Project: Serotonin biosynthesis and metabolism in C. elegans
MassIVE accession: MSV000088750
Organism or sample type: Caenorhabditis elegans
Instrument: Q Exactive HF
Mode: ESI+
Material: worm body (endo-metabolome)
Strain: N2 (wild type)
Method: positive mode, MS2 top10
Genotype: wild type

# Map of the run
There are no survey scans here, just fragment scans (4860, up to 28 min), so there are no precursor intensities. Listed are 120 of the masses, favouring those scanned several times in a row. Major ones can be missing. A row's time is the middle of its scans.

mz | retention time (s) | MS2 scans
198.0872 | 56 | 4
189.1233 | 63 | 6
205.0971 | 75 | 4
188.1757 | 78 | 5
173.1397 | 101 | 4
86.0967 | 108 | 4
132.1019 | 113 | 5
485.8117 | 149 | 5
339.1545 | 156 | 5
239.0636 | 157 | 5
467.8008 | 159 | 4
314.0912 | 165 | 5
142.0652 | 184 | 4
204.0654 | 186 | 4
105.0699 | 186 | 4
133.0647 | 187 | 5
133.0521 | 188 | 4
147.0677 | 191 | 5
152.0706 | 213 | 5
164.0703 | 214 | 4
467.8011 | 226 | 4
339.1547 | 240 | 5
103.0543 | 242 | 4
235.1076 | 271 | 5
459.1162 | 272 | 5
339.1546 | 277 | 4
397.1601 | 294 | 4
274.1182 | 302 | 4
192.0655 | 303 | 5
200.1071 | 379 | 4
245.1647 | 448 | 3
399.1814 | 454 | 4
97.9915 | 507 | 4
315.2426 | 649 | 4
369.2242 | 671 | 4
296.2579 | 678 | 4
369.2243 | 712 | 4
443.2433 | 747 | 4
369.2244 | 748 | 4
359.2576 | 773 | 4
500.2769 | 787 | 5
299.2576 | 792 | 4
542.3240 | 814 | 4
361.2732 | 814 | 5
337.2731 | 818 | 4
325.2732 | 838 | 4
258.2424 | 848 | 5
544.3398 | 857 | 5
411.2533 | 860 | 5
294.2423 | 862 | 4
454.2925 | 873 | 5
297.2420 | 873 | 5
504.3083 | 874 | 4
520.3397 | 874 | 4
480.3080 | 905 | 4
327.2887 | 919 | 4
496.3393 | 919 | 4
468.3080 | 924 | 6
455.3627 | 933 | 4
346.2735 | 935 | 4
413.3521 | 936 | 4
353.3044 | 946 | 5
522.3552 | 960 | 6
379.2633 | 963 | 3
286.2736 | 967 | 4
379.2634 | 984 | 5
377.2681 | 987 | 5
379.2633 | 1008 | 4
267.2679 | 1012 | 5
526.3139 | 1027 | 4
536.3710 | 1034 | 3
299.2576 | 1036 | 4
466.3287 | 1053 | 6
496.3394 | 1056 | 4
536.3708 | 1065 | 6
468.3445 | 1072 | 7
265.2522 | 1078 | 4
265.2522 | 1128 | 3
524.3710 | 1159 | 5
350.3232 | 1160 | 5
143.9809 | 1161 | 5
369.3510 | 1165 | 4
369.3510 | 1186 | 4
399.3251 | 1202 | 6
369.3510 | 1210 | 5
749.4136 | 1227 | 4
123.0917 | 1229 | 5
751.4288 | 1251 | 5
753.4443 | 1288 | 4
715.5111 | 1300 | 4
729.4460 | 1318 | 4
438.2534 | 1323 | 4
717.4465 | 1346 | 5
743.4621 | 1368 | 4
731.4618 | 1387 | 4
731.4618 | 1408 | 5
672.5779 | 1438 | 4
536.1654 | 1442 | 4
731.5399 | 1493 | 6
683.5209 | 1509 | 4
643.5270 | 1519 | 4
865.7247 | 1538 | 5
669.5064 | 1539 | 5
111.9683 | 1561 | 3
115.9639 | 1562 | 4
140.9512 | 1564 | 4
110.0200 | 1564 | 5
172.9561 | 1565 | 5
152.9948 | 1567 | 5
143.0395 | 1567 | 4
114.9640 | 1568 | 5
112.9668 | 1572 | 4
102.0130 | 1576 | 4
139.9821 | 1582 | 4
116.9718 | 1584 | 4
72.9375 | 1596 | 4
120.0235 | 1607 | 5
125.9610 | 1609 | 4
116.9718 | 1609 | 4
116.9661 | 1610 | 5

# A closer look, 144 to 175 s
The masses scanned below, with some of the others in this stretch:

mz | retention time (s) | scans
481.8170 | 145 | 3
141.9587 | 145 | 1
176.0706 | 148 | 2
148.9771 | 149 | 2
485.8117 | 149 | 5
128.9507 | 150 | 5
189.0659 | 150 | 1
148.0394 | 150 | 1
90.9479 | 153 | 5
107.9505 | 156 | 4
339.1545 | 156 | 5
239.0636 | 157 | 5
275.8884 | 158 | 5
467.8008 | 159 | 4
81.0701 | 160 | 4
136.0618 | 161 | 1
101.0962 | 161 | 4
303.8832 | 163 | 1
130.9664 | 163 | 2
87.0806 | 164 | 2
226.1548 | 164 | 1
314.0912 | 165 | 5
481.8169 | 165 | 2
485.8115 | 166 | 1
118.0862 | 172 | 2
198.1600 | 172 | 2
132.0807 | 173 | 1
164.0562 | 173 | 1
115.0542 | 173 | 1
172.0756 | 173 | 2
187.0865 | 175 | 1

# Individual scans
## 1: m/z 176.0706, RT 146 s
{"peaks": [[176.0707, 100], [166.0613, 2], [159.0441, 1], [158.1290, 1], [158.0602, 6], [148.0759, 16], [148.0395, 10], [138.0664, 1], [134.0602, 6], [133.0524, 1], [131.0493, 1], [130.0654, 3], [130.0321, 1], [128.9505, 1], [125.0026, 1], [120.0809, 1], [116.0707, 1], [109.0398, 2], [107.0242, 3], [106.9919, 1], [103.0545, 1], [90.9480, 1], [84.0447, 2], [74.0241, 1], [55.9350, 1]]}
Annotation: Assigned product ions: 158.0602 C10H8NO+, 148.0759 C9H10NO+, 148.0395 C8H6NO2+, 134.0602 C8H8NO+, 130.0654 C9H8N+, 84.0447 C4H6NO+. Ion C10H10NO2+, likely [M+H]+ of C10H9NO2; structure open.

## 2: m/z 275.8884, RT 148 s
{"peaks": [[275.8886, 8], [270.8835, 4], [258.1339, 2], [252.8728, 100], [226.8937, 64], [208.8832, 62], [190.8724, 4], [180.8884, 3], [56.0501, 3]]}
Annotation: Likely inorganic or metal-containing ion.

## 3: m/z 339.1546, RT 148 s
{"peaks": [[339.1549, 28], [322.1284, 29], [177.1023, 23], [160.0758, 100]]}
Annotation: Peaks explained: 322.1284 C16H20NO6+, 177.1023 C10H13N2O+, 160.0758 C10H10NO+. The ion is C16H23N2O6+.

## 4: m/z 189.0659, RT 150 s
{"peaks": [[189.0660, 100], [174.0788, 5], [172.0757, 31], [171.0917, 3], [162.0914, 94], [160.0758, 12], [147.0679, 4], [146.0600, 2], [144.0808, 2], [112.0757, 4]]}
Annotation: Ion formula probably C10H9N2O2+. This ion alone may not settle the call.

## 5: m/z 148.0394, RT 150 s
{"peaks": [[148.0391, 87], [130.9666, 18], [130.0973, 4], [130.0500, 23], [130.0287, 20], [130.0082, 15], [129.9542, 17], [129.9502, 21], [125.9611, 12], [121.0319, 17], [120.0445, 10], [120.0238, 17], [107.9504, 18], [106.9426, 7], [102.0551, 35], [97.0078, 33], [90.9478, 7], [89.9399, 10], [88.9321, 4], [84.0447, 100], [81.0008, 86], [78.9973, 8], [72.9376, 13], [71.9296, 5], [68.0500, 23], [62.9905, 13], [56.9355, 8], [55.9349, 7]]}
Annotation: Mass differences fit H2O to 130.0287. Ion C8H6NO2+, likely [M+H]+ of C8H5NO2; structure open.

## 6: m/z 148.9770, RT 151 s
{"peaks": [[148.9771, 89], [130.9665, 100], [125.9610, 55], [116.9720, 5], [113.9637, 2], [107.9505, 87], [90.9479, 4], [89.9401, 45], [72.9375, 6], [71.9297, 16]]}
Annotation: Likely inorganic or metal-containing ion.

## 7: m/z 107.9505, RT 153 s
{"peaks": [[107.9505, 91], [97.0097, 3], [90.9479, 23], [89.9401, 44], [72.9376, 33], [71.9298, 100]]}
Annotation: Likely inorganic or metal-containing ion.

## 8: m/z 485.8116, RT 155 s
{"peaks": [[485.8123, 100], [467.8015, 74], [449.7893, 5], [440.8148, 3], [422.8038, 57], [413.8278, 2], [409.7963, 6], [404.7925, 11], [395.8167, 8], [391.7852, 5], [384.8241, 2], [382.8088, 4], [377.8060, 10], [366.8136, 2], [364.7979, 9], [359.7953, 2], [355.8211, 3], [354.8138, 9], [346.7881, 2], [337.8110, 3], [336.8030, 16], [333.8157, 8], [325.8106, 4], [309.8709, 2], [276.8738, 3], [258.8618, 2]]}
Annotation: Likely inorganic or metal-containing ion.

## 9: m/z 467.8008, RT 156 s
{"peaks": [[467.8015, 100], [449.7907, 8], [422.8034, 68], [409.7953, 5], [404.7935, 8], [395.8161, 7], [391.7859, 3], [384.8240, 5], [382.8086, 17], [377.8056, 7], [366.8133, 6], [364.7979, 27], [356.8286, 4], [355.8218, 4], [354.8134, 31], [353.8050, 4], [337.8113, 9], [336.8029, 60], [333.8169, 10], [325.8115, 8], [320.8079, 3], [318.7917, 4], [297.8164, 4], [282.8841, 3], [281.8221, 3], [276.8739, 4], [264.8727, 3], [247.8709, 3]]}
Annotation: Likely inorganic or metal-containing ion.

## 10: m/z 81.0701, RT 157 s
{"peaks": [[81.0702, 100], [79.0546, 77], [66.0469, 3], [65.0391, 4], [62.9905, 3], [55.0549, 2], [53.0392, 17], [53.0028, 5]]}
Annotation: Mass differences fit C2H4 to 53.0392. Assigned ions: 65.0391 C5H5+, 53.0392 C4H5+. The ion is C6H9+.

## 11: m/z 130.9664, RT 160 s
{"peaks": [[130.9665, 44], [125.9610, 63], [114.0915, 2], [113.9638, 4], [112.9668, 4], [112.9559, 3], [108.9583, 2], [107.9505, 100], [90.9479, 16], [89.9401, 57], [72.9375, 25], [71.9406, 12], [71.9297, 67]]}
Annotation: Likely inorganic or metal-containing ion.

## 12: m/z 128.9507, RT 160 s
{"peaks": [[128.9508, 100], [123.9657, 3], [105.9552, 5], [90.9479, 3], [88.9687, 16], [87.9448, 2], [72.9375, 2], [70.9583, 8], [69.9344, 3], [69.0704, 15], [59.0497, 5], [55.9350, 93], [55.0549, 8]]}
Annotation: Likely inorganic or metal-containing ion.

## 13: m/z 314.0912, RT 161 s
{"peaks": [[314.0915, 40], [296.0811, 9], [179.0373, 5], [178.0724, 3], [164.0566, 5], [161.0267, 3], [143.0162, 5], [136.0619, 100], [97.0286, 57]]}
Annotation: C11H15N5O4S, seen as [M+H]+. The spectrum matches 5'-Deoxy-5'-(methylsulfinyl)adenosine, CS(=O)CC1OC(n2cnc3c(N)ncnc32)C(O)C1O (MSI level 2).

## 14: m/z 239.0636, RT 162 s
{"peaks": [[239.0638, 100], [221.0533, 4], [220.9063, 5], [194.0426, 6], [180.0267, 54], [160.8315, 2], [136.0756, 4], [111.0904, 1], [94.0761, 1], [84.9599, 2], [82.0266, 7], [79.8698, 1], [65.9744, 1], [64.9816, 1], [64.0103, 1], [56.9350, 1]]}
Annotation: Mass differences fit CH3NO to 194.0426. Ion C8H12N2NaO5+, likely [M+Na]+ of C8H12N2O5; structure open.

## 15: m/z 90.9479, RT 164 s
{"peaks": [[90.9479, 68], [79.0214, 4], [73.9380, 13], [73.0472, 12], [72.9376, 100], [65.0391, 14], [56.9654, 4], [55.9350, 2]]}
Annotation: Mass differences fit H2O to 72.9376.

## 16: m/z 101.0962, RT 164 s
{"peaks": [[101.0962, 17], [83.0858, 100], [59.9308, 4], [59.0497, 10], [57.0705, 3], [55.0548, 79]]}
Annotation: Fragment formulas: 83.0858 C6H11+, 59.0497 C3H7O+, 55.0548 C4H7+. Ion C6H13O+, likely [M+H]+ of C6H12O; structure open.

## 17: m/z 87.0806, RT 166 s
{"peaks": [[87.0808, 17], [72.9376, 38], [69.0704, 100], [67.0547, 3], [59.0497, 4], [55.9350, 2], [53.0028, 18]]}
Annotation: Assigned ions: 69.0704 C5H9+, 59.0497 C3H7O+. Ion C5H11O+, likely [M+H]+ of C5H10O; structure open.
Possible structures for C5H10O [M+H]+ (probability):
Cyclopentanol, OC1CCCC1 0.18
2-methyl-3-buten-2-ol, C=CC(C)(C)O 0.05
something else 0.77

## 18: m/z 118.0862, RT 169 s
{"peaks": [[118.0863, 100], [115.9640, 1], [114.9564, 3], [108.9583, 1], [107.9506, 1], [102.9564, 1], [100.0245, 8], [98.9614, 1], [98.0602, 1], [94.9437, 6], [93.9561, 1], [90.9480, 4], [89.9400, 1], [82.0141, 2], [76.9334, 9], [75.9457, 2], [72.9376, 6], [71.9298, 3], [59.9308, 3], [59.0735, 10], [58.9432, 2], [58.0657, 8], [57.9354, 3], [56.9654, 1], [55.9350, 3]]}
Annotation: Mass differences fit C2H4O2 to 58.0657. The ion is C5H12NO2+.

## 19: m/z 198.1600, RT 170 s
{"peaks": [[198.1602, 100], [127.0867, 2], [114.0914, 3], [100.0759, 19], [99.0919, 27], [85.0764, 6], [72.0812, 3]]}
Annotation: Assigned ions: 100.0759 C5H10NO+, 99.0919 C5H11N2+, 85.0764 C4H9N2+, 72.0812 C4H10N+. Ion formula probably C10H20N3O+.

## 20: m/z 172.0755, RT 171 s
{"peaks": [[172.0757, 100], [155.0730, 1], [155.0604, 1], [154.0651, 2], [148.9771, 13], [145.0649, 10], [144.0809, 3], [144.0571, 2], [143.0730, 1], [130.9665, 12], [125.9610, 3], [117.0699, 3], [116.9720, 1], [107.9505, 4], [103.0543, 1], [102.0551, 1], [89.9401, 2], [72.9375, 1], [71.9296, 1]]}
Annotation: Mass differences fit H2O to 154.0651, HCN to 145.0649, CO to 144.0809. Ion formula probably C11H10NO+. This spectrum alone may not be enough to confirm it.

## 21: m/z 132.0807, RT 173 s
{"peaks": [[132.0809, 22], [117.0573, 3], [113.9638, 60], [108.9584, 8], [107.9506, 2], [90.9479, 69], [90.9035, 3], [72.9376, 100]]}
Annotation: Ion formula probably C9H10N+. Some main peaks are unassigned, so the spectrum may be mixed.

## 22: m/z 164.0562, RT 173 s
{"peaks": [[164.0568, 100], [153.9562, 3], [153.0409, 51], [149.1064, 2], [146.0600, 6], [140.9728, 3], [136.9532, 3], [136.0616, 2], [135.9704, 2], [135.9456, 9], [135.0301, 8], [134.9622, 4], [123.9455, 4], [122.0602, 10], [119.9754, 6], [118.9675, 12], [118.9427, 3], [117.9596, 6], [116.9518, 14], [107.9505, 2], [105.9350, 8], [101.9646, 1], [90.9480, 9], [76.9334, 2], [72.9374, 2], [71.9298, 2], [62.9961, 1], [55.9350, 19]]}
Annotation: By mass alone: 135.0301 C5H3N4O+, 122.0602 C7H8NO+.

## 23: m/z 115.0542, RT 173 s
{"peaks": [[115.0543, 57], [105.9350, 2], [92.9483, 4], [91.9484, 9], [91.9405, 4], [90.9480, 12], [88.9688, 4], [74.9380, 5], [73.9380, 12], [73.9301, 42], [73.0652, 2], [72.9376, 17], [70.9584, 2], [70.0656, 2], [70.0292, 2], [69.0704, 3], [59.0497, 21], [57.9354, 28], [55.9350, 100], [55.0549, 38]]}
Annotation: The ion is C9H7+. This ion alone may not settle the call. Some main peaks are unassigned, so the spectrum may be mixed.

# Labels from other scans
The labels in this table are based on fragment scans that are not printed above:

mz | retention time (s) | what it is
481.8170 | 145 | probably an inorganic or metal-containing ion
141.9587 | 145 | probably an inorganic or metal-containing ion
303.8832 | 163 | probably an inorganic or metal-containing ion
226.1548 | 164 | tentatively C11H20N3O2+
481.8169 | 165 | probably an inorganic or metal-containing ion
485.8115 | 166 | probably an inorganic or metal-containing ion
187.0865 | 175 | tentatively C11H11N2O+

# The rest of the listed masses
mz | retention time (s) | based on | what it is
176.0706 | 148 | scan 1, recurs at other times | probably C10H9NO2 [M+H]+ (perhaps background, or a peak's tail)
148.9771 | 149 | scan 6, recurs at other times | probably an inorganic or metal-containing ion (perhaps background, or a peak's tail)
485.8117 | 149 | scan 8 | probably an inorganic or metal-containing ion
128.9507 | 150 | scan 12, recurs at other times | probably an inorganic or metal-containing ion (perhaps background, or a peak's tail)
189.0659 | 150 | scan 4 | tentatively C10H9N2O2+
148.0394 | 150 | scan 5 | probably C8H5NO2 [M+H]+
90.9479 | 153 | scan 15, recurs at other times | unlabelled (perhaps background, or a peak's tail)
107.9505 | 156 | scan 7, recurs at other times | probably an inorganic or metal-containing ion (perhaps background, or a peak's tail)
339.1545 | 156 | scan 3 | C16H23N2O6+
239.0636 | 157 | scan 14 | probably C8H12N2O5 [M+Na]+
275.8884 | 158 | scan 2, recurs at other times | probably an inorganic or metal-containing ion (perhaps background, or a peak's tail)
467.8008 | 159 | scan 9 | probably an inorganic or metal-containing ion
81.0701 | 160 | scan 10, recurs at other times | probably C6H9+ (perhaps background, or a peak's tail)
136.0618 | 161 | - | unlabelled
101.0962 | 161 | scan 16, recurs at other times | probably C6H12O [M+H]+ (perhaps background, or a peak's tail)
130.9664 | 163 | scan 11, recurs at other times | probably an inorganic or metal-containing ion (perhaps background, or a peak's tail)
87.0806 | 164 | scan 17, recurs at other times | probably C5H10O [M+H]+ (perhaps background, or a peak's tail)
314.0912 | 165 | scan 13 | putatively 5'-Deoxy-5'-(methylsulfinyl)adenosine, C11H15N5O4S [M+H]+
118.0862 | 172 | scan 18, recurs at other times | probably C5H12NO2+ (perhaps background, or a peak's tail)
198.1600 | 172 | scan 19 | tentatively C10H20N3O+
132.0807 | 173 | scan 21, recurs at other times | tentatively C9H10N+ (the spectrum may be mixed) (perhaps background, or a peak's tail)
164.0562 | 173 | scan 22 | unlabelled
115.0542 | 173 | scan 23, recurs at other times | probably C9H7+ (the spectrum may be mixed) (perhaps background, or a peak's tail)
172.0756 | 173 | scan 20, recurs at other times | tentatively C11H10NO+ (perhaps background, or a peak's tail)